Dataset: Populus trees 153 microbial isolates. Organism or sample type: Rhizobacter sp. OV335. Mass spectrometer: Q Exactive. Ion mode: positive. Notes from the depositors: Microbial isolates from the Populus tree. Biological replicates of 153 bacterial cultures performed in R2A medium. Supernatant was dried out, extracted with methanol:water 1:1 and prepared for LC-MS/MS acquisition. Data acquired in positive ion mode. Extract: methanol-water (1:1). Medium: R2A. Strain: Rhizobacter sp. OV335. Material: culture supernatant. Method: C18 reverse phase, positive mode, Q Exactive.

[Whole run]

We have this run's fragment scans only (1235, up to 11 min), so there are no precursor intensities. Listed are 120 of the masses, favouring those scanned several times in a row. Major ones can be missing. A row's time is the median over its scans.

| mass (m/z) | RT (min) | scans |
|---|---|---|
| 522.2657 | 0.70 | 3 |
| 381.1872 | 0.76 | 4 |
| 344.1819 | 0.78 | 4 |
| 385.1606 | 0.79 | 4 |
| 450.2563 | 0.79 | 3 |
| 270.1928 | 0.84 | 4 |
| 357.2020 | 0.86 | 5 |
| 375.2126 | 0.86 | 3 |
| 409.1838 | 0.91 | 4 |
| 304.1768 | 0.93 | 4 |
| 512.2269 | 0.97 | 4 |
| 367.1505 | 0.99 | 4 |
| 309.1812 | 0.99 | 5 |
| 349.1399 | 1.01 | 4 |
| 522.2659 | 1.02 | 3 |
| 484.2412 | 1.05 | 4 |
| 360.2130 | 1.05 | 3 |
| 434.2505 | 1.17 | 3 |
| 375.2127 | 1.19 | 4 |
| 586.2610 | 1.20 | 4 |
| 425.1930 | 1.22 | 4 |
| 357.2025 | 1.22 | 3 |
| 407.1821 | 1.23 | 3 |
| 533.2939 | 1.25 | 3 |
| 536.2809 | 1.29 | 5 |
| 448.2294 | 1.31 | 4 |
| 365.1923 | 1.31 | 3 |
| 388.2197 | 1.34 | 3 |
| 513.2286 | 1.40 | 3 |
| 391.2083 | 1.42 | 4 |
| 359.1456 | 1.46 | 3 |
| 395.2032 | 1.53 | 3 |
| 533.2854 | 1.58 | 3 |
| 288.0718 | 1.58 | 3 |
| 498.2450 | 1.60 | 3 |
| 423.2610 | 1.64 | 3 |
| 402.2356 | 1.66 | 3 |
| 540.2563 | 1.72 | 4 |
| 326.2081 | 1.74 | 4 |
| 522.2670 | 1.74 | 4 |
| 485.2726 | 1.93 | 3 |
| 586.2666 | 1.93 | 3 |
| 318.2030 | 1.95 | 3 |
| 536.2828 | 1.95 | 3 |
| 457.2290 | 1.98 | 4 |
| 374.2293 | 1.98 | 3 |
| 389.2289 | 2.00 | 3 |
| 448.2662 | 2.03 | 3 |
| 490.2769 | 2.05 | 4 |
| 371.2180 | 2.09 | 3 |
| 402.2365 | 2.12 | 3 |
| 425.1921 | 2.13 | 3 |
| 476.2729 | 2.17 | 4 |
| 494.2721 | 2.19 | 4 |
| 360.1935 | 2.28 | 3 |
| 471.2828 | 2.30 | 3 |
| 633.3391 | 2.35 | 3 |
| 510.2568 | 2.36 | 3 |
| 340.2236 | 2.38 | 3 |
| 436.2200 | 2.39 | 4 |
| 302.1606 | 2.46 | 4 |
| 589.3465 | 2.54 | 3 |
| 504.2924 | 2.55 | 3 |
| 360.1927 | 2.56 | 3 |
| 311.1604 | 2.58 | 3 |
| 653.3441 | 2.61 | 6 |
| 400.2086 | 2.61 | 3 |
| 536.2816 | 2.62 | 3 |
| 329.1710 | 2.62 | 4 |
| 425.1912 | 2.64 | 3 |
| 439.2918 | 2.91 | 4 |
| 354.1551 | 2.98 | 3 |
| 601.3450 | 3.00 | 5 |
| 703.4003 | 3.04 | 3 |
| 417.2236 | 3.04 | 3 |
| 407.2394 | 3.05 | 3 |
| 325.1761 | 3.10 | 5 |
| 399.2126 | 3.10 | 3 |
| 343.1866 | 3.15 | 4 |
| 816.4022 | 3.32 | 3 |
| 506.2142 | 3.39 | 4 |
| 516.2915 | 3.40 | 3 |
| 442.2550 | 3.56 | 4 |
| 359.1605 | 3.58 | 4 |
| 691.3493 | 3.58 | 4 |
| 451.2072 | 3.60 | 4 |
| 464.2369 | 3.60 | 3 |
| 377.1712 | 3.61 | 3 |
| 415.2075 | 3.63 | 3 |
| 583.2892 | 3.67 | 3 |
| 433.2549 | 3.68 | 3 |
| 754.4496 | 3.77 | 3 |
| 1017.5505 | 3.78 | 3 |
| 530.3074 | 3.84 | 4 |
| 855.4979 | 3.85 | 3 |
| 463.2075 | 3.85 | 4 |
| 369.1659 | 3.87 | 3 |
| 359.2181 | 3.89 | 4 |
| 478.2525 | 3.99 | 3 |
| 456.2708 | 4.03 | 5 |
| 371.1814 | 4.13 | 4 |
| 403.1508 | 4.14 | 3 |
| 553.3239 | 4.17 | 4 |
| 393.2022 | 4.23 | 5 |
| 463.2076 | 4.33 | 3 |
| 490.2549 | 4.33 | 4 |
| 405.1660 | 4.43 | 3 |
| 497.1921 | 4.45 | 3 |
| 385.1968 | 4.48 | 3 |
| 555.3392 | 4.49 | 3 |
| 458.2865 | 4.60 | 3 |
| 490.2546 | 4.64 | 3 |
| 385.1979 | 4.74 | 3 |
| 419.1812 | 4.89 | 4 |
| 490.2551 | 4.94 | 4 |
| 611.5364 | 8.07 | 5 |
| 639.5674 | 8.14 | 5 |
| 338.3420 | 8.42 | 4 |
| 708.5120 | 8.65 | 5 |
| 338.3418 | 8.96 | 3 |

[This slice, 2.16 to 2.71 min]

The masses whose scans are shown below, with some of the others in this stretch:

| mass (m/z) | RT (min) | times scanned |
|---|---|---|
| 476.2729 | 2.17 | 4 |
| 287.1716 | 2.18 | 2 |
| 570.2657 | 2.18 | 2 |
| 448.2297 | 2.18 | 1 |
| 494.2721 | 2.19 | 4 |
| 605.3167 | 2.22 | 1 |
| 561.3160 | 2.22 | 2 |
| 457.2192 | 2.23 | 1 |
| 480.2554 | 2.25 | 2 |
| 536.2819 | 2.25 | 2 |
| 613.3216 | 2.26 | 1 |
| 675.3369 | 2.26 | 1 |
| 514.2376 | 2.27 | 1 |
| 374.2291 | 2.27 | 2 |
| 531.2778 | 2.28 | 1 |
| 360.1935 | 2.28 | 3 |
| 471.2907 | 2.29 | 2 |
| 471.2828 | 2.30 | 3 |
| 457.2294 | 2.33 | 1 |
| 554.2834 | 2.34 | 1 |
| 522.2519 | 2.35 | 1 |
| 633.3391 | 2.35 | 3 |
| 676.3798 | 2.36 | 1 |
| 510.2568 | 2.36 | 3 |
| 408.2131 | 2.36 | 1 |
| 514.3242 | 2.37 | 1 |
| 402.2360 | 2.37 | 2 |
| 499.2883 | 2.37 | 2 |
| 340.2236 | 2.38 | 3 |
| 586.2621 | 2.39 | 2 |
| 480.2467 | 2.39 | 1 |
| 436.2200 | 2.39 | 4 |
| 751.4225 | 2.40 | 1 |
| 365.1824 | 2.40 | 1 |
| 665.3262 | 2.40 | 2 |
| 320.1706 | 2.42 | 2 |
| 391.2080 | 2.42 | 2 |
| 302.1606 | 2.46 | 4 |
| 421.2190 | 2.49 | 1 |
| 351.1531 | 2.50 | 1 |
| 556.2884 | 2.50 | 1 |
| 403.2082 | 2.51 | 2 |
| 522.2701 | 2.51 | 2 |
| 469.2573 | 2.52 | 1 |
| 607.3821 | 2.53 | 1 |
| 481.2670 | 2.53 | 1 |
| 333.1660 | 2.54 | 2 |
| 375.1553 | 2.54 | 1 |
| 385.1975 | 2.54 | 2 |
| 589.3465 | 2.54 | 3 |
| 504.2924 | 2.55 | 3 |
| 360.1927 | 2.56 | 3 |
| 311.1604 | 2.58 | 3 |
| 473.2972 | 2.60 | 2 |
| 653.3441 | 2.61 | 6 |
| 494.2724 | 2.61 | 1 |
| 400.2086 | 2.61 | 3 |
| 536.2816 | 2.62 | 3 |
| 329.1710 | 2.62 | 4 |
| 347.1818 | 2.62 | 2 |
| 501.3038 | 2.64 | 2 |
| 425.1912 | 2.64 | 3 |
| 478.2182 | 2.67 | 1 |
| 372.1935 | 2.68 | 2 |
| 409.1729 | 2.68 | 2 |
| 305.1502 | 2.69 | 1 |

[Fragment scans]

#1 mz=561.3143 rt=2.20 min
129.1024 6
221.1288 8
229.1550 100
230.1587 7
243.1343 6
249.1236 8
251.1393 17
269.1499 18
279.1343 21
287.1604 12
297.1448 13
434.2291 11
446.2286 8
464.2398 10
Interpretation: Formula candidates: C28H46N2NaO8+ 0.23; C25H45N4O10+ 0.18.

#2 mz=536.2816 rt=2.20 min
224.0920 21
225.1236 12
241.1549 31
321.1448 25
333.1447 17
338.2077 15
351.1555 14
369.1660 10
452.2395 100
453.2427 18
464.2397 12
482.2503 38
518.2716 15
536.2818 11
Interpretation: Losses from the precursor: H2O to 518.2716, 3 H2O to 482.2503.

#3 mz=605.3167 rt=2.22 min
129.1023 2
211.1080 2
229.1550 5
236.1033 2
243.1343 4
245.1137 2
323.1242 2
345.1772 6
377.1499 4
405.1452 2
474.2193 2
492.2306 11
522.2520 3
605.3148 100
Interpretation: Not annotated.

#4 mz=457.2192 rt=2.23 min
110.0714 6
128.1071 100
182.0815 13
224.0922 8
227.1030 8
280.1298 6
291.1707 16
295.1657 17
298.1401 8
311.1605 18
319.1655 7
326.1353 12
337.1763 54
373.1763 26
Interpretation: C21H33N2O9+; most likely C21H32N2O9 as [M+H]+. No structure assigned.
Peak assignments:
  128.1071 C7H14NO+
  182.0815 C9H12NO3+
  224.0922 C11H14NO4+
  227.1030 C10H15N2O4+
  291.1707 C16H23N2O3+
  295.1657 C15H23N2O4+
  311.1605 C15H23N2O5+
  319.1655 C17H23N2O4+
  326.1353 C16H22O7+•
  337.1763 C17H25N2O5+
  373.1763 C20H25N2O5+

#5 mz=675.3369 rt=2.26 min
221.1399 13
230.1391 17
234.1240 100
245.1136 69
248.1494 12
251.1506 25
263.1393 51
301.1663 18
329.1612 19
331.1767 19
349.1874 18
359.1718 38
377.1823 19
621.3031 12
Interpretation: Ion formula probably C32H47N6O10+.
Peak assignments:
  221.1399 C11H17N4O+
  230.1391 C11H20NO4+
  234.1240 C12H16N3O2+
  245.1136 C10H17N2O5+
  248.1494 C11H22NO5+
  251.1506 C12H19N4O2+
  263.1393 C14H19N2O3+
  301.1663 C16H21N4O2+
  329.1612 C17H21N4O3+
  621.3031 C32H41N6O7+ (loss of 3 H2O)

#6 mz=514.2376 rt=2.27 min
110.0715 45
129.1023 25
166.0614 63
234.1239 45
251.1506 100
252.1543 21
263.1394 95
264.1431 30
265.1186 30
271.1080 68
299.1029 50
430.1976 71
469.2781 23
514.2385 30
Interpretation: Low-mass fragments fit 110.0715 C5H8N3+. Often a marker: 110.0715 (histidine immonium); isomers are possible.

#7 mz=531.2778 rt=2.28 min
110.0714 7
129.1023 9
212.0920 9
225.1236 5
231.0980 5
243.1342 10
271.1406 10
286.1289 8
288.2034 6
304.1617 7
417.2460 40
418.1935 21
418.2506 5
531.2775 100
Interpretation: Low-mass fragments fit 110.0714 C5H8N3+. Often a marker: 110.0714 (histidine immonium); isomers are possible. Formula candidates: C22H39N6O9+ 0.32.

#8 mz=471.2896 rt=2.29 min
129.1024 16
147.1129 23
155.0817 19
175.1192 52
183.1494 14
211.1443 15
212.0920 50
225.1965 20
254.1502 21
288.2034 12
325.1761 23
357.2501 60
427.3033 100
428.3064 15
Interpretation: Low-mass fragments fit 155.0817 C7H11N2O2+, 147.1129 C6H15N2O2+.

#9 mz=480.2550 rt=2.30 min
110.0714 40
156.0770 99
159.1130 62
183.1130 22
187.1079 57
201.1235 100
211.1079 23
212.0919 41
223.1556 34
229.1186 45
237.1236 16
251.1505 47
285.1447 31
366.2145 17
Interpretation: C20H38N3O10+; most likely C20H37N3O10 as [M+H]+. No structure assigned.
Peak assignments:
  110.0714 C5H8N3+
  156.0770 C6H10N3O2+
  159.1130 C7H15N2O2+
  183.1130 C9H15N2O2+
  187.1079 C8H15N2O3+
  201.1235 C9H17N2O3+
  211.1079 C10H15N2O3+
  212.0919 C10H14NO4+
  229.1186 C10H17N2O4+
  237.1236 C12H17N2O3+
  285.1447 C13H21N2O5+
  366.2145 C19H30N2O5+•

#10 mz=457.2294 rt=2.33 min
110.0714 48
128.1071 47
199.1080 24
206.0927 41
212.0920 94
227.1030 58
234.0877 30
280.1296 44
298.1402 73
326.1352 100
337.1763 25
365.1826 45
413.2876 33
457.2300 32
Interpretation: C20H33N4O8+; most likely C20H32N4O8 as [M+H]+. No structure assigned.
Peak assignments:
  110.0714 C5H8N3+
  128.1071 C7H14NO+
  199.1080 C9H15N2O3+
  206.0927 C10H12N3O2+
  212.0920 C10H14NO4+
  227.1030 C10H15N2O4+
  234.0877 C11H12N3O3+
  280.1296 C13H18N3O4+
  298.1402 C13H20N3O5+
  326.1352 C14H20N3O6+
  337.1763 C17H25N2O5+
  365.1826 C17H25N4O5+ (loss of C3H8O3)
  457.2300 C20H33N4O8+ precursor

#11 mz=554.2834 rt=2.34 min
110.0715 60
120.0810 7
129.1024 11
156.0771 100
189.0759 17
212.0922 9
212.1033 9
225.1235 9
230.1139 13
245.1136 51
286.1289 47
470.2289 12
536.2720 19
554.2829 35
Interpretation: Losses from the precursor: H2O to 536.2720. Low-mass fragments fit 156.0771 C6H10N3O2+, 110.0715 C5H8N3+. Often a marker: 110.0715 (histidine immonium); isomers are possible. Formula candidates: C25H40N5O9+ 0.12.

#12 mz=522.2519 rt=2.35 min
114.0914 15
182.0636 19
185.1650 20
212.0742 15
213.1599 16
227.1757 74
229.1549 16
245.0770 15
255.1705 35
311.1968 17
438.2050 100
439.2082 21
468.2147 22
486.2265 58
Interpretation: Low-mass fragments fit 114.0914 C6H12NO+.

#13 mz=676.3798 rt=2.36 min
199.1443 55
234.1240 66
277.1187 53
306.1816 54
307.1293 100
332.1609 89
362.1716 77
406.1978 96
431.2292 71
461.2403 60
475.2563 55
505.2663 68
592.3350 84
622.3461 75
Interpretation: Formula candidates: C35H54N3O10+ 0.24.

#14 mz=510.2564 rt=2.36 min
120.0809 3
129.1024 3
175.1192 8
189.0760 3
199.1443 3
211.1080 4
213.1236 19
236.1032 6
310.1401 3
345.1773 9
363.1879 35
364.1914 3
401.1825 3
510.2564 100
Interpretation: Not annotated.

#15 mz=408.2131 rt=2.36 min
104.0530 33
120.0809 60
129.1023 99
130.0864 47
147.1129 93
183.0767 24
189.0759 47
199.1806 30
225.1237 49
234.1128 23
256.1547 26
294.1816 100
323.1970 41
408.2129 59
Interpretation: C20H30N3O6+; most likely C20H29N3O6 as [M+H]+. No structure assigned.
Peak assignments:
  130.0864 C6H12NO2+
  147.1129 C6H15N2O2+
  183.0767 C8H11N2O3+
  189.0759 C8H13O5+
  199.1806 C11H23N2O+
  225.1237 C11H17N2O3+
  234.1128 C13H16NO3+
  256.1547 C13H22NO4+
  294.1816 C15H24N3O3+
  323.1970 C17H27N2O4+ (loss of C3H3NO2)
  408.2129 C20H30N3O6+ precursor

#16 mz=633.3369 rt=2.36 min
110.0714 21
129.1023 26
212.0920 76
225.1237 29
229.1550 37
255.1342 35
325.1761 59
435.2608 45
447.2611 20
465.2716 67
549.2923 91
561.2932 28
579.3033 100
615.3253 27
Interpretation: Losses from the precursor: H2O to 615.3253. Low-mass fragments fit 110.0714 C5H8N3+. Often a marker: 110.0714 (histidine immonium); isomers are possible. Formula candidates: C31H50N2NaO10+ 0.37.

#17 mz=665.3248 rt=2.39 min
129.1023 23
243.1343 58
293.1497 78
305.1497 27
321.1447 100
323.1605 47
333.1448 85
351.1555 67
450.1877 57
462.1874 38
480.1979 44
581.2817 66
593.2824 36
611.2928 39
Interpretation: C28H49N4O14+; most likely C14H24N2O7 as [2M+H]+. No structure assigned. Likely class: Carboxylic acids and derivatives. Another ion of the same compound would help confirm this.
Peak assignments:
  243.1343 C11H19N2O4+
  293.1497 C15H21N2O4+
  305.1497 C16H21N2O4+
  321.1447 C16H21N2O5+
  323.1605 C16H23N2O5+
  333.1448 C17H21N2O5+
  351.1555 C17H23N2O6+
  611.2928 C28H43N4O11+ (loss of 3 H2O)

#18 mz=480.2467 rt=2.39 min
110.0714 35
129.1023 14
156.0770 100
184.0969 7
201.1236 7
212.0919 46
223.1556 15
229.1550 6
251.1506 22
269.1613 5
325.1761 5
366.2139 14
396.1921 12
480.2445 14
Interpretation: Ion formula probably C22H34N5O7+.
Peak assignments:
  110.0714 C5H8N3+
  156.0770 C6H10N3O2+
  184.0969 C9H14NO3+
  201.1236 C9H17N2O3+
  212.0919 C10H14NO4+
  223.1556 C11H19N4O+
  229.1550 C11H21N2O3+
  251.1506 C12H19N4O2+
  269.1613 C12H21N4O3+
  325.1761 C16H25N2O5+
  366.2139 C17H28N5O4+
  480.2445 C22H34N5O7+ precursor

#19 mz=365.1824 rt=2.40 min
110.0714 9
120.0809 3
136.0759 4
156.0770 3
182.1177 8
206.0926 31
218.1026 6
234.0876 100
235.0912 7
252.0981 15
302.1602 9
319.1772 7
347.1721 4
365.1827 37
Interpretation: C17H25N4O5+; most likely C17H24N4O5 as [M+H]+. No structure assigned.
Peak assignments:
  110.0714 C5H8N3+
  182.1177 C10H16NO2+
  206.0926 C10H12N3O2+
  218.1026 C9H16NO5+
  234.0876 C11H12N3O3+
  252.0981 C11H14N3O4+
  319.1772 C16H23N4O3+ (loss of CH2O2)
  347.1721 C17H23N4O4+ (loss of H2O)
  365.1827 C17H25N4O5+ precursor

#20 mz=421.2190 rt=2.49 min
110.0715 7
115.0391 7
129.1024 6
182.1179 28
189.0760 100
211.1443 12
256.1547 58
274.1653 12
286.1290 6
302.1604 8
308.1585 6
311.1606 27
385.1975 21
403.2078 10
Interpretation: Ion formula probably C18H33N2O9+. Another ion of the same compound would help confirm this.
Peak assignments:
  115.0391 C5H7O3+
  182.1179 C10H16NO2+
  189.0760 C8H13O5+
  211.1443 C11H19N2O2+
  256.1547 C13H22NO4+
  274.1653 C13H24NO5+
  286.1290 C13H20NO6+
  302.1604 C14H24NO6+
  311.1606 C15H23N2O5+
  385.1975 C18H29N2O7+ (loss of 2 H2O)
  403.2078 C18H31N2O8+ (loss of H2O)

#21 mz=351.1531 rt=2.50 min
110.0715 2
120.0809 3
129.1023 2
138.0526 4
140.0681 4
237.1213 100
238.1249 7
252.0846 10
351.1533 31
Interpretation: C15H24N2NaO6+; most likely C15H24N2O6 as [M+Na]+. No structure assigned. Likely class: Carboxylic acids and derivatives.
Peak assignments:
  138.0526 C5H9NNaO2+
  237.1213 C10H18N2NaO3+
  252.0846 C10H15NNaO5+ (loss of C5H9NO)
  351.1533 C15H24N2NaO6+ precursor

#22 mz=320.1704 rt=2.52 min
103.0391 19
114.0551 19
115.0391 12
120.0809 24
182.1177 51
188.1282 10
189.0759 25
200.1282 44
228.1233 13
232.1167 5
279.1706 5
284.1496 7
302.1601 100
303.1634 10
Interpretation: C14H26NO7+; most likely C14H25NO7 as [M+H]+. No structure assigned. Likely class: Carboxylic acids and derivatives.
Peak assignments:
  103.0391 C4H7O3+
  114.0551 C5H8NO2+
  115.0391 C5H7O3+
  182.1177 C10H16NO2+
  188.1282 C9H18NO3+
  189.0759 C8H13O5+
  200.1282 C10H18NO3+
  228.1233 C11H18NO4+ (loss of C3H8O3)
  284.1496 C14H22NO5+ (loss of 2 H2O)
  302.1601 C14H24NO6+ (loss of H2O)

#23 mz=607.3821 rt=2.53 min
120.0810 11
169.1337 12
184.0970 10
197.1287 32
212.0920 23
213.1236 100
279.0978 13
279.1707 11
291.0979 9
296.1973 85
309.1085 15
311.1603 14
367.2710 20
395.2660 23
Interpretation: Tentatively CC(C)C(NC(=O)C1CCCN1)C(=O)NC(C(=O)NC(C(=O)N1CCCC1C(=O)N1CCCC1C(=O)O)C(C)C)C(C)C or a related isomer (C30H50N6O7, [M+H]+).
Peak assignments:
  169.1337 C9H17N2O+
  184.0970 C9H14NO3+
  197.1287 C10H17N2O2+
  212.0920 C10H14NO4+
  213.1236 C10H17N2O3+
  279.0978 C13H15N2O5+
  279.1707 C15H23N2O3+
  291.0979 C14H15N2O5+
  296.1973 C15H26N3O3+
  311.1603 C15H23N2O5+
  367.2710 C19H35N4O3+
  395.2660 C20H35N4O4+

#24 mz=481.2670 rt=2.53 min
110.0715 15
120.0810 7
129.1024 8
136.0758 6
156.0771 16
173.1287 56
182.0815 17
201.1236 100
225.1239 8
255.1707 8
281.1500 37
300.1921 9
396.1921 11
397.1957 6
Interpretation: C23H37N4O7+; most likely C23H36N4O7 as [M+H]+. No structure assigned.
Peak assignments:
  110.0715 C5H8N3+
  136.0758 C8H10NO+
  156.0771 C6H10N3O2+
  173.1287 C8H17N2O2+
  182.0815 C9H12NO3+
  201.1236 C9H17N2O3+
  225.1239 C11H17N2O3+
  255.1707 C13H23N2O3+
  281.1500 C14H21N2O4+
  300.1921 C14H26N3O4+
  396.1921 C22H26N3O4+
  397.1957 C19H29N2O7+ (loss of C4H8N2)
Chance of each structure for C23H36N4O7 [M+H]+:
  CCC(C)C(NC(=O)C(N)CO)C(=O)NC(C(=O)NC(Cc1ccc(O)cc1)C(=O)O)C(C)C (in silico) (0.06)
  CC(C)CC(NC(=O)C(N)CO)C(=O)NC(C(=O)NC(Cc1ccc(O)cc1)C(=O)O)C(C)C (in silico) (0.04)
  none of these (0.90)

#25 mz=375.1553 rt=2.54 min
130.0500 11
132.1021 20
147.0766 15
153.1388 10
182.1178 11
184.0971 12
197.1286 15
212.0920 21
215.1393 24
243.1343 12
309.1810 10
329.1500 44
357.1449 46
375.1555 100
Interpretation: C19H23N2O6+; most likely C19H22N2O6 as [M+H]+. No structure assigned.
Peak assignments:
  130.0500 C5H8NO3+
  132.1021 C6H14NO2+
  147.0766 C5H11N2O3+
  153.1388 C9H17N2+
  182.1178 C10H16NO2+
  184.0971 C9H14NO3+
  197.1286 C10H17N2O2+
  212.0920 C10H14NO4+
  243.1343 C11H19N2O4+
  329.1500 C18H21N2O4+ (loss of CH2O2)
  357.1449 C19H21N2O5+ (loss of H2O)
  375.1555 C19H23N2O6+ precursor

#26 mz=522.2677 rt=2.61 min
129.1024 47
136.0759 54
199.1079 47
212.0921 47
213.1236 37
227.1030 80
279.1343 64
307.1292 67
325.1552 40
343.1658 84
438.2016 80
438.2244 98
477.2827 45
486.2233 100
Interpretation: Low-mass fragments fit 136.0759 C8H10NO+. Often a marker: 136.0759 (tyrosine immonium); isomers are possible.

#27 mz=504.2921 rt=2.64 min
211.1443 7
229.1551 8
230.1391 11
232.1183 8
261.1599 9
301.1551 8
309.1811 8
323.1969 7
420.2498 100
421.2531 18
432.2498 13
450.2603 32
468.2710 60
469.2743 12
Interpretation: Losses from the precursor: 2 H2O to 468.2710, 3 H2O to 450.2603.

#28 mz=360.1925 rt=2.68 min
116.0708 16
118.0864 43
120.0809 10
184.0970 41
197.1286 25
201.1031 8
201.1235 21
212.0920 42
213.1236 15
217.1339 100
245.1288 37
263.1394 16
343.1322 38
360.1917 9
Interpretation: Tentatively Pro-Phe-Pro, O=C(NC(Cc1ccccc1)C(=O)N1CCCC1C(=O)O)C1CCCN1 or a related isomer (C19H25N3O4, [M+H]+).
Peak assignments:
  116.0708 C5H10NO2+
  118.0864 C5H12NO2+
  184.0970 C9H14NO3+
  197.1286 C10H17N2O2+
  201.1031 C12H13N2O+
  201.1235 C9H17N2O3+
  212.0920 C10H14NO4+
  213.1236 C10H17N2O3+
  217.1339 C13H17N2O+
  245.1288 C14H17N2O2+
  263.1394 C14H19N2O3+ (loss of C5H7NO)
  360.1917 C19H26N3O4+ precursor
Chance of each structure for C19H25N3O4 [M+H]+:
  Pro-Phe-Pro, O=C(NC(Cc1ccccc1)C(=O)N1CCCC1C(=O)O)C1CCCN1 (0.28)
  Phe-Pro-Pro, NC(Cc1ccccc1)C(=O)N1CCCC1C(=O)N1CCCC1C(=O)O (0.22)
  none of these (0.50)

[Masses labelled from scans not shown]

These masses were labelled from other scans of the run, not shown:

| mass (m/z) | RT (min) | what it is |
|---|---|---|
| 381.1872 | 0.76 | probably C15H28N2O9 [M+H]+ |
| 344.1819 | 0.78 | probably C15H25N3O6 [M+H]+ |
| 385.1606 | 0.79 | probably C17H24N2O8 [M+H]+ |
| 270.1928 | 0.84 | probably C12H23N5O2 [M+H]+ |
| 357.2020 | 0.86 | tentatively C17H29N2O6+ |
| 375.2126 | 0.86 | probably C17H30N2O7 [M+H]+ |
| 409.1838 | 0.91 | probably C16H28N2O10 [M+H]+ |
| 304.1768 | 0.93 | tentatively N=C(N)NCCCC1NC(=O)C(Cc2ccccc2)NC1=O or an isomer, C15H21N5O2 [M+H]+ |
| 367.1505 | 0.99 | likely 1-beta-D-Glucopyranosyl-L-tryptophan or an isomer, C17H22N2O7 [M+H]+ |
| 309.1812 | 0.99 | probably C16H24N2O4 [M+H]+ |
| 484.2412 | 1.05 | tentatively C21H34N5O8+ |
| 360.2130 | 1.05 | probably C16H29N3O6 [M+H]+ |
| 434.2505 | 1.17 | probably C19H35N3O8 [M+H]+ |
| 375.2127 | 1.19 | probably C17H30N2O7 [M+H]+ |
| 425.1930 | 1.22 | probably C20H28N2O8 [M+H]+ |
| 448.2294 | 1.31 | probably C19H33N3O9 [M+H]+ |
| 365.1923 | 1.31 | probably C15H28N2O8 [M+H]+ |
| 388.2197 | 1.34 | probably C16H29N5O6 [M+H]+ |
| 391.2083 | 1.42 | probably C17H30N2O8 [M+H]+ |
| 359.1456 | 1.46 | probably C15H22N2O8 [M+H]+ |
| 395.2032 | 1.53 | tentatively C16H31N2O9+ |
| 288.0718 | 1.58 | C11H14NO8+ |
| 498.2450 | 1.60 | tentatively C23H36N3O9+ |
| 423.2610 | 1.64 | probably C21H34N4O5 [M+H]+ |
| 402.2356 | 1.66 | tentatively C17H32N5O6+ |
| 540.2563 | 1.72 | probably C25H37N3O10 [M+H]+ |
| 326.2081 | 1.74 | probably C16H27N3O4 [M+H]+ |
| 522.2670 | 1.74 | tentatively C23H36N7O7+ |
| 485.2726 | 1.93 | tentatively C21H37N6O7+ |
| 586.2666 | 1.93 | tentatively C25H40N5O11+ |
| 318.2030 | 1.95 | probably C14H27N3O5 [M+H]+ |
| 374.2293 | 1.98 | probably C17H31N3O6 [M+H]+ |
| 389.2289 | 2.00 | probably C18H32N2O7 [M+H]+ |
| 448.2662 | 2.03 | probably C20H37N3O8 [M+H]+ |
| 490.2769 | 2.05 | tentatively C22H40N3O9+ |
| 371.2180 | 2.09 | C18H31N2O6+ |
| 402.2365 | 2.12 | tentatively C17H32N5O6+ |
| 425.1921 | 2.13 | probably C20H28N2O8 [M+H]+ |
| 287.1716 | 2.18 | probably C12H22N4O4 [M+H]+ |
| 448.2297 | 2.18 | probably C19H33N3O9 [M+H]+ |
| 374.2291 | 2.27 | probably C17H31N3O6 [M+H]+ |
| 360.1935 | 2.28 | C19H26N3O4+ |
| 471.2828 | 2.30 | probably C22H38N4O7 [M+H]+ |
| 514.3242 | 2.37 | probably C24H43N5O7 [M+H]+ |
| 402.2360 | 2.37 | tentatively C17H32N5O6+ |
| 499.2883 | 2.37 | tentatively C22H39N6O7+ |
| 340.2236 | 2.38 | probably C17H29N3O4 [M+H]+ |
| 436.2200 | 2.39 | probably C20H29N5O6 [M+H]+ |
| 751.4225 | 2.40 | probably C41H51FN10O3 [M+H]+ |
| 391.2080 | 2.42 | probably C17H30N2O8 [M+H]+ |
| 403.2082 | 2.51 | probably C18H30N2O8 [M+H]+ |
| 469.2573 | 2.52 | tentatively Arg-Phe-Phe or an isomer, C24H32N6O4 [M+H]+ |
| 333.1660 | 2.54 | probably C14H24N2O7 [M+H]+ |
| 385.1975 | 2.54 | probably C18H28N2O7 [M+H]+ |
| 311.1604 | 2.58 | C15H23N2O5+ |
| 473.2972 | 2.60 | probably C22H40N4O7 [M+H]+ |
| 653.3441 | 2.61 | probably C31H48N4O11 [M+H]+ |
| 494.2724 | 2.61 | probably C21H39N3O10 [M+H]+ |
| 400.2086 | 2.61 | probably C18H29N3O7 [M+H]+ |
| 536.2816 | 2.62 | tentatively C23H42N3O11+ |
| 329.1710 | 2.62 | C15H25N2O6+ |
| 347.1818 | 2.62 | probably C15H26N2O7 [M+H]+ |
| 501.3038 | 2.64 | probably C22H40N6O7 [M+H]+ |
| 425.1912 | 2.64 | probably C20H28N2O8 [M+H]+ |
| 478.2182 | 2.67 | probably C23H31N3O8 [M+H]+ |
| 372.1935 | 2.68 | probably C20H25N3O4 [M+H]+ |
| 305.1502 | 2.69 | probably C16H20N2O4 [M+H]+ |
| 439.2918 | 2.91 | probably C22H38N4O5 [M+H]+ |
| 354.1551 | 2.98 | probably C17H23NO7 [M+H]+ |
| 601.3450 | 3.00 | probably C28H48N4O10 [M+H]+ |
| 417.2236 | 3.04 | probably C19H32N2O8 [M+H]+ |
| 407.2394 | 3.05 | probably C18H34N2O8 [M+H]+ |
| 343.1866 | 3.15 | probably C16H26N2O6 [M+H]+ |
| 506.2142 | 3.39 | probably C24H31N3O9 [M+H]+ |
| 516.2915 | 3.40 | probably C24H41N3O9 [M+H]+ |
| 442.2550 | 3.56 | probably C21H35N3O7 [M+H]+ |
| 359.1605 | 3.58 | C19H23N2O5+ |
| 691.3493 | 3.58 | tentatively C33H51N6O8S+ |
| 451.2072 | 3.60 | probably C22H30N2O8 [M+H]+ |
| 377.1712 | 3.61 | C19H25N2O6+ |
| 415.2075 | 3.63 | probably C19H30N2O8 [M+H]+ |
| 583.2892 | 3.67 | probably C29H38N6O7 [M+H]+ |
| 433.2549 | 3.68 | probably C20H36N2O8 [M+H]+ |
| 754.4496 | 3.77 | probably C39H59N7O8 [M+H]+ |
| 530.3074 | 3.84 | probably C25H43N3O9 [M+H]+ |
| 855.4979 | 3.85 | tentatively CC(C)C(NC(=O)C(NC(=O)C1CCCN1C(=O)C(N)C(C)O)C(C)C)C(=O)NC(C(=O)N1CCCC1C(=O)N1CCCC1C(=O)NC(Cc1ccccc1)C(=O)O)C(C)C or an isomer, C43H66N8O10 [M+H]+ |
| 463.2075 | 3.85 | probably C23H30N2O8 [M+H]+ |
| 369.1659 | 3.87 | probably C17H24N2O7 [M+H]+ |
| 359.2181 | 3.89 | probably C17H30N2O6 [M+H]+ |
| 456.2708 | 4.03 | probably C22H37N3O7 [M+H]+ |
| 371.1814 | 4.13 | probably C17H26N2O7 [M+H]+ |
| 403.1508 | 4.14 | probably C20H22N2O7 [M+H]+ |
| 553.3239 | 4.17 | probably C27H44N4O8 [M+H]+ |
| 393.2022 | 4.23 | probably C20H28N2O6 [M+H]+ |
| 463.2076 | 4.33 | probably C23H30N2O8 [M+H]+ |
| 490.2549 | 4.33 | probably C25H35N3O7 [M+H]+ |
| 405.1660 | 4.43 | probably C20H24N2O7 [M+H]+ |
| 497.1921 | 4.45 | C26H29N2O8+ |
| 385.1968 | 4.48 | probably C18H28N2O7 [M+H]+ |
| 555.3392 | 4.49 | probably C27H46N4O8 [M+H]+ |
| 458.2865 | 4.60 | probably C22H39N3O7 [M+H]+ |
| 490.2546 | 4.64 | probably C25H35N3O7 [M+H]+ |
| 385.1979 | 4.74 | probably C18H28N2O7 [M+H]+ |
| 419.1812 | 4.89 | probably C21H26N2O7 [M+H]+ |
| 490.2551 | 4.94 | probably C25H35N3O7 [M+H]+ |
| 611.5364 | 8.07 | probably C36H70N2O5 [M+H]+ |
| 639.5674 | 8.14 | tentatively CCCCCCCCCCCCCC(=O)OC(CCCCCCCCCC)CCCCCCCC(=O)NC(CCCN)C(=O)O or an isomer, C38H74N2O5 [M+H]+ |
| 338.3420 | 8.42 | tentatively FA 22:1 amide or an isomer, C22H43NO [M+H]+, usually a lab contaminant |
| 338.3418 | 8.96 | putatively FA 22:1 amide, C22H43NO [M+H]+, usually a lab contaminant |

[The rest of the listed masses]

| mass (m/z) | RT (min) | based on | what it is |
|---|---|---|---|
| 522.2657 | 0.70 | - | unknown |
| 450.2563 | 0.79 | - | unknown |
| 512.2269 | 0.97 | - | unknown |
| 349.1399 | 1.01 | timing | probably [M+H-H2O]+ of the molecule that gives 367.1505 (likely 1-beta-D-Glucopyranosyl-L-tryptophan or an isomer) |
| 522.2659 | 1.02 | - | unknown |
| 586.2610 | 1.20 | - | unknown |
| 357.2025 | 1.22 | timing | probably [M+H-H2O]+ of the molecule that gives 375.2127 (C17H30N2O7) |
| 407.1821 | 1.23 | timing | probably [M+H-H2O]+ of the molecule that gives 425.1930 (C20H28N2O8) |
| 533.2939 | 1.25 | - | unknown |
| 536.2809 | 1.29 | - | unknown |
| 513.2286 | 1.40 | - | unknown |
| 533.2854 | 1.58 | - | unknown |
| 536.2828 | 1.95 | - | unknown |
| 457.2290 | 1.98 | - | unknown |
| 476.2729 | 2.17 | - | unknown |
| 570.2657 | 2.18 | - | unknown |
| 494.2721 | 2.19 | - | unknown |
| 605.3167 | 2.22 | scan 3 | unknown |
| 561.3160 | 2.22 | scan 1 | unknown |
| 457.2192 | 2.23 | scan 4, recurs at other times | probably C21H32N2O9 [M+H]+ (perhaps background, or a peak's tail) |
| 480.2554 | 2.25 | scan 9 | probably C20H37N3O10 [M+H]+ |
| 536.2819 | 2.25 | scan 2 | unknown |
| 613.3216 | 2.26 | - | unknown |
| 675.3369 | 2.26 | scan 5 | tentatively C32H47N6O10+ |
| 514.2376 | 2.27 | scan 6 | unknown |
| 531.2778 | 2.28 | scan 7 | unknown |
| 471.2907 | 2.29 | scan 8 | unknown |
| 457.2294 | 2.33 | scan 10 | probably C20H32N4O8 [M+H]+ |
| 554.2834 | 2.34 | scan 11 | unknown |
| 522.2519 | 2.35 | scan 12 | unknown |
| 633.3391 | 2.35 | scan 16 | unknown |
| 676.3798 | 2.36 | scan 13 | unknown |
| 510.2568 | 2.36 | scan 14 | unknown |
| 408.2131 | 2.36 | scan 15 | probably C20H29N3O6 [M+H]+ |
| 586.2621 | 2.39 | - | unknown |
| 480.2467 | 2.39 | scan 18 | tentatively C22H34N5O7+ |
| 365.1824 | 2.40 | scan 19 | probably C17H24N4O5 [M+H]+ |
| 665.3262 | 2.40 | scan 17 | probably C14H24N2O7 [2M+H]+ |
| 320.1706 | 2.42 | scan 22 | probably C14H25NO7 [M+H]+ |
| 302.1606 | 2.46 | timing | probably [M+H-H2O]+ of the molecule that gives 320.1706 (C14H25NO7) |
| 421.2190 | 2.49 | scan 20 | tentatively C18H33N2O9+ |
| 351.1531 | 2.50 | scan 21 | probably C15H24N2O6 [M+Na]+ |
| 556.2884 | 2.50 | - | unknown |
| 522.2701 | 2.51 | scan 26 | unknown |
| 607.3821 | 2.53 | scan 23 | tentatively CC(C)C(NC(=O)C1CCCN1)C(=O)NC(C(=O)NC(C(=O)N1CCCC1C(=O)N1CCCC1C(=O)O)C(C)C)C(C)C or an isomer, C30H50N6O7 [M+H]+ |
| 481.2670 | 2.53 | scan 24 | probably C23H36N4O7 [M+H]+ |
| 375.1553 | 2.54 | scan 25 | probably C19H22N2O6 [M+H]+ |
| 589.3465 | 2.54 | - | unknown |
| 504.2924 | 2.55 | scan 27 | unknown |
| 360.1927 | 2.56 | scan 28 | tentatively Pro-Phe-Pro or an isomer, C19H25N3O4 [M+H]+ |
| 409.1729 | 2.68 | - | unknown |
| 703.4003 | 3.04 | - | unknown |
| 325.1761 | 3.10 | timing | probably [M+H-H2O]+ of the molecule that gives 343.1866 (C16H26N2O6) |
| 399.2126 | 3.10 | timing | probably [M+H-H2O]+ of the molecule that gives 417.2236 (C19H32N2O8) |
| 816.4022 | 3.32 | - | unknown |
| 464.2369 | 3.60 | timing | probably [M+Na]+ of the molecule that gives 442.2550 (C21H35N3O7) |
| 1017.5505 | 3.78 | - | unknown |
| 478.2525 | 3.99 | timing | probably [M+Na]+ of the molecule that gives 456.2708 (C22H37N3O7) |
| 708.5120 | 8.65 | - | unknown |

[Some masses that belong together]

- At 0.99 min, 2 masses probably come from one molecule, likely 1-beta-D-Glucopyranosyl-L-tryptophan or an isomer (C17H22N2O7): 367.1505 [M+H]+ and 349.1399 [M+H-H2O]+.
- At 1.19 min, 2 masses probably come from one molecule, C17H30N2O7: 375.2127 [M+H]+ and 357.2025 [M+H-H2O]+.
- At 1.22 min, 2 masses probably come from one molecule, C20H28N2O8: 425.1930 [M+H]+ and 407.1821 [M+H-H2O]+.
- At 2.42 min, 2 masses probably come from one molecule, C14H25NO7: 320.1706 [M+H]+ and 302.1606 [M+H-H2O]+.
- At 3.04 min, 2 masses probably come from one molecule, C19H32N2O8: 417.2236 [M+H]+ and 399.2126 [M+H-H2O]+.
- At 3.15 min, 2 masses probably come from one molecule, C16H26N2O6: 343.1866 [M+H]+ and 325.1761 [M+H-H2O]+.
- At 3.56 min, 2 masses probably come from one molecule, C21H35N3O7: 442.2550 [M+H]+ and 464.2369 [M+Na]+.
- At 4.03 min, 2 masses probably come from one molecule, C22H37N3O7: 456.2708 [M+H]+ and 478.2525 [M+Na]+.